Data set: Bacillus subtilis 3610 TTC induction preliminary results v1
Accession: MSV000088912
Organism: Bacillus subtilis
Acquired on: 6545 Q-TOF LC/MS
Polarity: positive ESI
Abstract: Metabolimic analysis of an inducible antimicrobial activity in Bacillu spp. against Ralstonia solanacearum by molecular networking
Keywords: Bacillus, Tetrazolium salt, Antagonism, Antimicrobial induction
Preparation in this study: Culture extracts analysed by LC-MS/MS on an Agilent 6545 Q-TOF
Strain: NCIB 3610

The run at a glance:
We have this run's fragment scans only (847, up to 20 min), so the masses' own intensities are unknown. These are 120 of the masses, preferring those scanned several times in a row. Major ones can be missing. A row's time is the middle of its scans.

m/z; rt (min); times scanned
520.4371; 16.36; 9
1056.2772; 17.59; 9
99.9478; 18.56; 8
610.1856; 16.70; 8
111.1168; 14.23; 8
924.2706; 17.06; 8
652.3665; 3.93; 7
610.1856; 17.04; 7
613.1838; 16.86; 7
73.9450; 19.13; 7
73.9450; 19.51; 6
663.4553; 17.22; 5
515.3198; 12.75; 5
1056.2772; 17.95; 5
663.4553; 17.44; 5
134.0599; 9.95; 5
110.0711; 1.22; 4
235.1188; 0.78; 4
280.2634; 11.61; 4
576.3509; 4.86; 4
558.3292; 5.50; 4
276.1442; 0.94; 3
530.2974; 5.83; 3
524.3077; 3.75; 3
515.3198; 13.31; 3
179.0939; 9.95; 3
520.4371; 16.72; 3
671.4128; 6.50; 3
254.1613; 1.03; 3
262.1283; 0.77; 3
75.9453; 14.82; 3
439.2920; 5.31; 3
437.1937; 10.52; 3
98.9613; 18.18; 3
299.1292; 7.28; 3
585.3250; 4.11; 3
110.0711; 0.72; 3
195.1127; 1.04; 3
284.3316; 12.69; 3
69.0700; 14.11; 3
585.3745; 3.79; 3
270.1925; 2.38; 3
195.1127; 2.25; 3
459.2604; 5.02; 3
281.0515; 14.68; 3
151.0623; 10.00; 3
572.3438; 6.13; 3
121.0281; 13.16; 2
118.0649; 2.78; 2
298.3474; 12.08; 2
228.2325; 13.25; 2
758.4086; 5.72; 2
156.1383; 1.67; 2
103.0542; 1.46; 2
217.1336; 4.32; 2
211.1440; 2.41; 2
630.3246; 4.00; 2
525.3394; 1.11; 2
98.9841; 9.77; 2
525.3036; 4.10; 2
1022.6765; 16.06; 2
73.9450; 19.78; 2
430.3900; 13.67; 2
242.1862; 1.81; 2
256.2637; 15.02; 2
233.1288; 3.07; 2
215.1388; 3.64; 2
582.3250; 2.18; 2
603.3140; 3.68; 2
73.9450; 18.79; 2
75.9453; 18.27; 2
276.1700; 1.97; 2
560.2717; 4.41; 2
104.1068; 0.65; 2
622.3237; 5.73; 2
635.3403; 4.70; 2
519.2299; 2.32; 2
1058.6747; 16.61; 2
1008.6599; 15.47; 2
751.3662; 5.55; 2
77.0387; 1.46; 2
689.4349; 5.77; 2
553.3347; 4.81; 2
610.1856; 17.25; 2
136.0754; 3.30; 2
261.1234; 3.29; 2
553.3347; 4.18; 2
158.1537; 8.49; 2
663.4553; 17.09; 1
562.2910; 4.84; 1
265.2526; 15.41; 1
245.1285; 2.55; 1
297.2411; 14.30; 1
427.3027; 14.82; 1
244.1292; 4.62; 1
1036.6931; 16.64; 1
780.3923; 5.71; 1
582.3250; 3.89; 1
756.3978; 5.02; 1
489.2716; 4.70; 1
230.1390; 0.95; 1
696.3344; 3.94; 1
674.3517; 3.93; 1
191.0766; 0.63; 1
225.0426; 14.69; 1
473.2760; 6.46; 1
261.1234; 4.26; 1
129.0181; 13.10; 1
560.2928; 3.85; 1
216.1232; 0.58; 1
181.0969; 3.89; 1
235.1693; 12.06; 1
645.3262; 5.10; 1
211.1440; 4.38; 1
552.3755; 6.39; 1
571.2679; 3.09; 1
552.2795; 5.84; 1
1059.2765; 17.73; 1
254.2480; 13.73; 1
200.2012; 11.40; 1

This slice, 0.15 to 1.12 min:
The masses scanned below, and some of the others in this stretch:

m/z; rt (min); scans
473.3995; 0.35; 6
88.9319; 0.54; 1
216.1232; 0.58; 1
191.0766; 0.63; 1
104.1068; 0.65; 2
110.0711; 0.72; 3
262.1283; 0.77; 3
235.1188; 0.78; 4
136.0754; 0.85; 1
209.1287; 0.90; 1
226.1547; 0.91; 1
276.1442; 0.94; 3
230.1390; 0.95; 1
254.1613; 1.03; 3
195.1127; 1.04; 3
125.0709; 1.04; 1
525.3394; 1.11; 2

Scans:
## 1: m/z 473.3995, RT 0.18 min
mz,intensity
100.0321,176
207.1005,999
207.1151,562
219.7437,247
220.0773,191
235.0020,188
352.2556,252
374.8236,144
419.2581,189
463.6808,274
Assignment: [M+H]+ of C31H52O3; a weak lead is alpha-TOCHOPHERYL ACETATE, CC(=O)Oc1c(C)c(C)c2c(c1C)CCC(C)(CCCC(C)CCCC(C)CCCC(C)C)O2 or something close to it. Some main peaks are unassigned, so the spectrum may be mixed.

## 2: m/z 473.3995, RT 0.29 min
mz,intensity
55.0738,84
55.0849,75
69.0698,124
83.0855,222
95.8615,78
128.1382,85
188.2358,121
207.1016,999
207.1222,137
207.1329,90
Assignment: [M+H]+ of C31H52O3; a weak lead is alpha-TOCHOPHERYL ACETATE, CC(=O)Oc1c(C)c(C)c2c(c1C)CCC(C)(CCCC(C)CCCC(C)CCCC(C)C)O2 or something close to it.
Peak assignments:
69.0698: C5H9+
83.0855: C6H11+
207.1016: C12H15O3+

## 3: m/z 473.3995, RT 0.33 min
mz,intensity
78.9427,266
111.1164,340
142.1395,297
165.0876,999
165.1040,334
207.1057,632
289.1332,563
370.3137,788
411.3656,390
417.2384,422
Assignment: Best ion formula, uncertain: C31H53O3+. Some main peaks are unassigned, so the spectrum may be mixed.

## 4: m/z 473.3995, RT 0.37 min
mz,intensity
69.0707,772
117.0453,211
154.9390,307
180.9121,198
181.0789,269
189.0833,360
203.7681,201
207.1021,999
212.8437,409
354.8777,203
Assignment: [M+H]+ of C31H52O3; a weak lead is alpha-TOCHOPHERYL ACETATE, CC(=O)Oc1c(C)c(C)c2c(c1C)CCC(C)(CCCC(C)CCCC(C)CCCC(C)C)O2 or something close to it. Some main peaks are unassigned, so the spectrum may be mixed.

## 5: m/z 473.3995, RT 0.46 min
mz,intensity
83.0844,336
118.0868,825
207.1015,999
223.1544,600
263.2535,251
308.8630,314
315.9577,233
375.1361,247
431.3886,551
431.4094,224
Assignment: [M+H]+ of C31H52O3: alpha-TOCHOPHERYL ACETATE, CC(=O)Oc1c(C)c(C)c2c(c1C)CCC(C)(CCCC(C)CCCC(C)CCCC(C)C)O2, or an isomer much like it. Some main peaks are unassigned, so the spectrum may be mixed.

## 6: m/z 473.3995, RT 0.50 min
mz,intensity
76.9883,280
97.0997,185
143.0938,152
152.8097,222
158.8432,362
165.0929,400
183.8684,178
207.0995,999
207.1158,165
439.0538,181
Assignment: Composition C31H53O3+; not identified further. Some main peaks are unassigned, so the spectrum may be mixed.

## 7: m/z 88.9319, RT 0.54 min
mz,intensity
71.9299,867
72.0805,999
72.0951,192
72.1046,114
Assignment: Reads as inorganic or metal-containing ion. This scan alone may not settle the call.

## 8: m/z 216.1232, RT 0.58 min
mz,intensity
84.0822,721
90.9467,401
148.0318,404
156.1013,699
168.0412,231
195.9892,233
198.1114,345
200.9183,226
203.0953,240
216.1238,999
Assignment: C10H18NO4+; most likely C10H17NO4 as [M+H]+. No structure assigned. Some main peaks are unassigned, so the spectrum may be mixed.

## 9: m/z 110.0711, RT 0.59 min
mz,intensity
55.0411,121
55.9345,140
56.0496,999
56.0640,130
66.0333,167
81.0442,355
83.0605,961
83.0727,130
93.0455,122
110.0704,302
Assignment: C5H8N3+; most likely C5H7N3 as [M+H]+. No structure assigned. This scan alone may not settle the call.
Peak assignments:
56.0496: C3H6N+ (C2H2N2 lost)
66.0333: C4H4N+ (CH4N2 lost)
81.0442: C4H5N2+ (CH3N lost)
83.0605: C4H7N2+ (HCN lost)
93.0455: C5H5N2+ (NH3 lost)
110.0704: C5H8N3+ (precursor)
Candidates for C5H7N3 [M+H]+, with the chance of each:
3,4-diaminopyridine, N=c1cc[nH]cc1N: 14%
2,3-Diaminopyridine, Nc1cccnc1N: 5%
not listed: 81%

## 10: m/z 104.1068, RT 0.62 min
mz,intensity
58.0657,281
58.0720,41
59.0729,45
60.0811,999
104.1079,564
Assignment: [M]+ of C5H14NO: Choline, C[N+](C)(C)CCO.
Peak assignments:
58.0657: C3H8N+ dimethyliminium
60.0811: C3H10N+ protonated trimethylamine
104.1079: C5H14NO+ (precursor)
Candidates for C5H14NO [M]+, with the chance of each:
Choline, C[N+](C)(C)CCO: 93%
not listed: 7%

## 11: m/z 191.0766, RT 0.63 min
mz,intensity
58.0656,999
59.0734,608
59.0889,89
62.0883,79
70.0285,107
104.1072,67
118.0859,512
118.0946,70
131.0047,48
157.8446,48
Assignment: Unassigned.

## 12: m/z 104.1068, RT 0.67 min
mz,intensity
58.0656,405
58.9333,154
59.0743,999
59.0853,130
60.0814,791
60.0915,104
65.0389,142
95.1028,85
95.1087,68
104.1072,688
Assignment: Composition C5H14NO+; not identified further. This scan alone may not settle the call.

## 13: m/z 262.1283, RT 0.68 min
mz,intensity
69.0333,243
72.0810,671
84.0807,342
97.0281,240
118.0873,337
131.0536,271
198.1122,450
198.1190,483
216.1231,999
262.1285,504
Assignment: C11H20NO6+; most likely C11H19NO6 as [M+H]+. No structure assigned.
Peak assignments:
69.0333: C4H5O+
72.0810: C4H10N+
84.0807: C5H10N+
97.0281: C5H5O2+
198.1122: C10H16NO3+ (CH2O2 + H2O lost)
216.1231: C10H18NO4+ (CH2O2 lost)
262.1285: C11H20NO6+ (precursor)

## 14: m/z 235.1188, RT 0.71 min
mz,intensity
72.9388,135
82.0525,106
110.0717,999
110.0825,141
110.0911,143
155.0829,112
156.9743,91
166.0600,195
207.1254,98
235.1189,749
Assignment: Tentatively Cyclo(his-pro), O=C1C(Cc2cnc[nH]2)N=C(O)C2CCCN12 (C11H14N4O2, [M+H]+). This scan alone may not settle the call.
Peak assignments:
110.0717: C5H8N3+
166.0600: C7H8N3O2+ (C4H7N lost)
235.1189: C11H15N4O2+ (precursor)
Candidates for C11H14N4O2 [M+H]+, with the chance of each:
Cyclo(his-pro), O=C1C(Cc2cnc[nH]2)N=C(O)C2CCCN12: 58%
not listed: 42%

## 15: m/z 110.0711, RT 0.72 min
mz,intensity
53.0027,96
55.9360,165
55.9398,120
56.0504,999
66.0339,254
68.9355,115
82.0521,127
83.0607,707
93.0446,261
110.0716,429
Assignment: C5H8N3+; most likely C5H7N3 as [M+H]+. No structure assigned. This scan alone may not settle the call.
Peak assignments:
56.0504: C3H6N+ (C2H2N2 lost)
66.0339: C4H4N+ (CH4N2 lost)
83.0607: C4H7N2+ (HCN lost)
93.0446: C5H5N2+ (NH3 lost)
110.0716: C5H8N3+ (precursor)
Candidates for C5H7N3 [M+H]+, with the chance of each:
2-(1H-imidazol-5-yl)ethenamine, NC=Cc1cnc[nH]1: 6%
3,4-diaminopyridine, N=c1cc[nH]cc1N: 4%
not listed: 90%

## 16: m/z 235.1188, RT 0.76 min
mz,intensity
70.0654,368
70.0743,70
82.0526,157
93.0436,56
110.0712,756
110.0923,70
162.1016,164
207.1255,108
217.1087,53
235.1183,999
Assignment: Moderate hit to Cyclo(his-pro), O=C1NC(Cc2cnc[nH]2)C(=O)N2CCCC12; C11H14N4O2 as [M+H]+. The formula is firmer than the structure.
Peak assignments:
70.0654: C4H8N+
93.0436: C5H5N2+
110.0712: C5H8N3+
162.1016: C9H12N3+ (C2H3NO2 lost)
217.1087: C11H13N4O+ (H2O lost)
235.1183: C11H15N4O2+ (precursor)

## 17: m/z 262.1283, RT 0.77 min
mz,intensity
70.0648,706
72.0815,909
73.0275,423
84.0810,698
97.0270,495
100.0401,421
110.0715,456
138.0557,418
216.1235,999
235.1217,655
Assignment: C11H20NO6+; most likely C11H19NO6 as [M+H]+. No structure assigned. Class: Carboxylic acids and derivatives.
Peak assignments:
70.0648: C4H8N+
72.0815: C4H10N+
73.0275: C3H5O2+
84.0810: C5H10N+
100.0401: C4H6NO2+
138.0557: C7H8NO2+
216.1235: C10H18NO4+ (CH2O2 lost)
Candidates for C11H21NO7 [M+H-H2O]+, with the chance of each:
N-(1-Deoxy-1-fructosyl)valine, CC(C)C(NCC1(O)OC(CO)C(O)C1O)C(=O)O: 4%
N-(1-deoxy-fructopyranos-1-yl)-valine betaine, CC(C)C(NCC1(O)OCC(O)C(O)C1O)C(=O)O: 4%
CC(C)C(NCC(=O)C(O)C(O)C(O)CO)C(=O)O: 3%
not listed: 89%

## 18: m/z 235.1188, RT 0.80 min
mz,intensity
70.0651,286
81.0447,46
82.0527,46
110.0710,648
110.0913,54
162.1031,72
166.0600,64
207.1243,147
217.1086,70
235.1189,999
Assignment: Composition C11H15N4O2+; not identified further.
Peak assignments:
70.0651: C4H8N+
81.0447: C4H5N2+
110.0710: C5H8N3+
162.1031: C9H12N3+ (C2H3NO2 lost)
166.0600: C7H8N3O2+ (C4H7N lost)
207.1243: C10H15N4O+ (CO lost)
217.1086: C11H13N4O+ (H2O lost)
235.1189: C11H15N4O2+ (precursor)

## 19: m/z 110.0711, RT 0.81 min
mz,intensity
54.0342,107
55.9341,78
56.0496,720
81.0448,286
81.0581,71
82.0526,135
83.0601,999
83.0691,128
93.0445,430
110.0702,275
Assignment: Composition C5H8N3+; not identified further. May be an in-source fragment.
Peak assignments:
54.0342: C3H4N+ (C2H4N2 lost)
56.0496: C3H6N+ (C2H2N2 lost)
81.0448: C4H5N2+ (CH3N lost)
83.0601: C4H7N2+ (HCN lost)
93.0445: C5H5N2+ (NH3 lost)
110.0702: C5H8N3+ (precursor)

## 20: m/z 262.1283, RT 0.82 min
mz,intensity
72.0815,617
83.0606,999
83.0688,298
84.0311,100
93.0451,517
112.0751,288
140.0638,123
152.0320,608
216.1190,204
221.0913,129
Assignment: Composition C11H20NO6+; not identified further. This scan alone may not settle the call.

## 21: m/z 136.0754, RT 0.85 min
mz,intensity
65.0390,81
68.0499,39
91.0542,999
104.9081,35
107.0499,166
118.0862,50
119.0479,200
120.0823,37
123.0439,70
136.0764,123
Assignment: Composition C8H10NO+; not identified further.
Peak assignments:
65.0390: C5H5+ (C3H5NO lost)
91.0542: C7H7+ (CH3NO lost)
107.0499: C7H7O+ (CH3N lost)
136.0764: C8H10NO+ (precursor)

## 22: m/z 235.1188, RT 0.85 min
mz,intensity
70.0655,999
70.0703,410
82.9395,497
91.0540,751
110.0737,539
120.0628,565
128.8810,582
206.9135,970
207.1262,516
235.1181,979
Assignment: Unassigned.

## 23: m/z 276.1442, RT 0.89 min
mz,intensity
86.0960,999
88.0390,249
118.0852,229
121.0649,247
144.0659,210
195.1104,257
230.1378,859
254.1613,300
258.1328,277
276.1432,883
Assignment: C12H22NO6+; most likely C12H21NO6 as [M+H]+. No structure assigned.
Peak assignments:
86.0960: C5H12N+
88.0390: C3H6NO2+
118.0852: C5H12NO2+
121.0649: C8H9O+
144.0659: C6H10NO3+
230.1378: C11H20NO4+ (CH2O2 lost)
258.1328: C12H20NO5+ (H2O lost)
276.1432: C12H22NO6+ (precursor)

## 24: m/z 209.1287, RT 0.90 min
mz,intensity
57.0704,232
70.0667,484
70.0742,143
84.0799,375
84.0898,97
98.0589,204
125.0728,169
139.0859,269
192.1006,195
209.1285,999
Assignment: Composition C11H17N2O2+; not identified further.
Peak assignments:
57.0704: C4H9+
84.0799: C5H10N+
98.0589: C5H8NO+
139.0859: C7H11N2O+ (C4H6O lost)
192.1006: C11H14NO2+ (NH3 lost)
209.1285: C11H17N2O2+ (precursor)

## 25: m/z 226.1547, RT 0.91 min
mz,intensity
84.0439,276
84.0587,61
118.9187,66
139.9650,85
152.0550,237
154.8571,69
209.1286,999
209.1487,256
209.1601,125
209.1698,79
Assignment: Best ion formula, uncertain: C11H20N3O2+.
Peak assignments:
84.0439: C4H6NO+
209.1286: C11H17N2O2+ (NH3 lost)

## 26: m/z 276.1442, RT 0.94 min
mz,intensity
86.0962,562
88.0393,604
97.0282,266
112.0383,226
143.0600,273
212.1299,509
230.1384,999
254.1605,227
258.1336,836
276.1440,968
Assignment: C12H22NO6+; most likely C12H21NO6 as [M+H]+. No structure assigned.
Peak assignments:
86.0962: C5H12N+
88.0393: C3H6NO2+
97.0282: C5H5O2+
112.0383: C5H6NO2+
230.1384: C11H20NO4+ (CH2O2 lost)
258.1336: C12H20NO5+ (H2O lost)
276.1440: C12H22NO6+ (precursor)

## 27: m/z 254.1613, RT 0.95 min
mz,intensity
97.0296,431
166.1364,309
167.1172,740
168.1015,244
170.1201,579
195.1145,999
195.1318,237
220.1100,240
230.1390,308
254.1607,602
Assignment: Best ion formula, uncertain: C11H20N5O2+. This scan alone may not settle the call.

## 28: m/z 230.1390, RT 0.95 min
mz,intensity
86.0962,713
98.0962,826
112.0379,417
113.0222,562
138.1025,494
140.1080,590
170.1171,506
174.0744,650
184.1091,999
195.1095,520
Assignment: Best ion formula, uncertain: C11H20NO4+. This scan alone may not settle the call.

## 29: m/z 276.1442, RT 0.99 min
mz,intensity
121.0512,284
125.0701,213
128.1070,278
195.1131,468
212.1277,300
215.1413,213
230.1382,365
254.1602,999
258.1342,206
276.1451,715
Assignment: Composition C12H22NO6+; not identified further. This scan alone may not settle the call.

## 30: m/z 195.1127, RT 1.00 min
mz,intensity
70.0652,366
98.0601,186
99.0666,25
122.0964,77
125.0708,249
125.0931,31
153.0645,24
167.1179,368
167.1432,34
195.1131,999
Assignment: Composition C10H15N2O2+; not identified further. Class: Carboxylic acids and derivatives.
Peak assignments:
70.0652: C4H8N+
98.0601: C5H8NO+ (C5H7NO lost)
122.0964: C8H12N+ (C2H3NO2 lost)
125.0708: C6H9N2O+ (C4H6O lost)
167.1179: C9H15N2O+ (CO lost)
195.1131: C10H15N2O2+ (precursor)

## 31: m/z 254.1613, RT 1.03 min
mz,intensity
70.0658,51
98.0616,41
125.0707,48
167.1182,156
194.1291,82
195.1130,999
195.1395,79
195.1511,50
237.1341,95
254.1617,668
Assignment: [M+H]+ of C11H19N5O2; a weak lead is Verpacamide A, NC(N)=NCCCC1NC(=O)C2CCCN2C1=O or something close to it. Class: Carboxylic acids and derivatives.
Peak assignments:
70.0658: C4H8N+
125.0707: C6H9N2O+
167.1182: C9H15N2O+ (C2H5N3O lost)
194.1291: C10H16N3O+ (CH4N2O lost)
195.1130: C10H15N2O2+ (CH5N3 lost)
237.1341: C11H17N4O2+ (NH3 lost)
254.1617: C11H20N5O2+ (precursor)

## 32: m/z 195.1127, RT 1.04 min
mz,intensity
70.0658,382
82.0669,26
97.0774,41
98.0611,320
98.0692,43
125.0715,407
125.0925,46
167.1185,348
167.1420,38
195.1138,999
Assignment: Composition C10H15N2O2+; not identified further. This scan alone may not settle the call.
Peak assignments:
70.0658: C4H8N+
125.0715: C6H9N2O+ (C4H6O lost)
167.1185: C9H15N2O+ (CO lost)
195.1138: C10H15N2O2+ (precursor)

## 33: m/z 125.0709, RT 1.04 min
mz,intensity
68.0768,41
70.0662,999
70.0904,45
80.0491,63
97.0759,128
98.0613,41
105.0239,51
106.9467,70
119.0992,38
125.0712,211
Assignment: Composition C6H9N2O+; not identified further. This scan alone may not settle the call.

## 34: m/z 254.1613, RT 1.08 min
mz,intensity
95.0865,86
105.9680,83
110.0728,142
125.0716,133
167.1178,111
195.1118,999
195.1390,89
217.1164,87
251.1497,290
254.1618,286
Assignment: Best ion formula, uncertain: C11H20N5O2+. This scan alone may not settle the call.
Peak assignments:
95.0865: C7H11+
125.0716: C6H9N2O+
167.1178: C9H15N2O+ (C2H5N3O lost)
195.1118: C10H15N2O2+ (CH5N3 lost)
254.1618: C11H20N5O2+ (precursor)
Candidates for C11H19N5O2 [M+H]+, with the chance of each:
Verpacamide A, NC(N)=NCCCC1NC(=O)C2CCCN2C1=O: 24%
not listed: 76%

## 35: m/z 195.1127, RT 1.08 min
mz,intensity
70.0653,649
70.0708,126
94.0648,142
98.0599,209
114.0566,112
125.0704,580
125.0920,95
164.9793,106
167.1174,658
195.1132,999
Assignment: C10H15N2O2+; most likely C10H14N2O2 as [M+H]+. No structure assigned. This scan alone may not settle the call.
Peak assignments:
70.0653: C4H8N+
94.0648: C6H8N+
98.0599: C5H8NO+ (C5H7NO lost)
125.0704: C6H9N2O+ (C4H6O lost)
167.1174: C9H15N2O+ (CO lost)
195.1132: C10H15N2O2+ (precursor)
Candidates for C10H14N2O2 [M+H]+, with the chance of each:
O=C1C2CCCN2C(=O)C2CCCN12: 25%
C=CCC1NC(=O)C2CCCN2C1=O: 17%
not listed: 58%

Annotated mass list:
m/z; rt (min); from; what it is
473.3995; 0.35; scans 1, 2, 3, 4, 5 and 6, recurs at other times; likely alpha-TOCHOPHERYL ACETATE or an isomer, C31H52O3 [M+H]+ (the spectrum may be mixed) (perhaps background, or a peak's tail)
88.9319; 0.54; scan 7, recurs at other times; probably an inorganic or metal-containing ion (perhaps background, or a peak's tail)
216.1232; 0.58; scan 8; probably C10H17NO4 [M+H]+ (the spectrum may be mixed)
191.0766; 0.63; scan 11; no label
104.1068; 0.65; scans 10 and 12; Choline, C5H14NO [M]+
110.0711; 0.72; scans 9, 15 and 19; probably C5H7N3 [M+H]+
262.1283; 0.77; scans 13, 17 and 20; probably C11H19NO6 [M+H]+
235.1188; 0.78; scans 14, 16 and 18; tentatively Cyclo(his-pro), C11H14N4O2 [M+H]+
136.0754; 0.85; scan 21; C8H10NO+
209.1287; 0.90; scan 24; C11H17N2O2+
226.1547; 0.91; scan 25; tentatively C11H20N3O2+
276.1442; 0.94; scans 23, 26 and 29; probably C12H21NO6 [M+H]+
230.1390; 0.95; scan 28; tentatively C11H20NO4+
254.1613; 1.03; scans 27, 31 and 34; tentatively Verpacamide A or an isomer, C11H19N5O2 [M+H]+
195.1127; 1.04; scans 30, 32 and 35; probably C10H14N2O2 [M+H]+
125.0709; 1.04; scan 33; probably C6H9N2O+
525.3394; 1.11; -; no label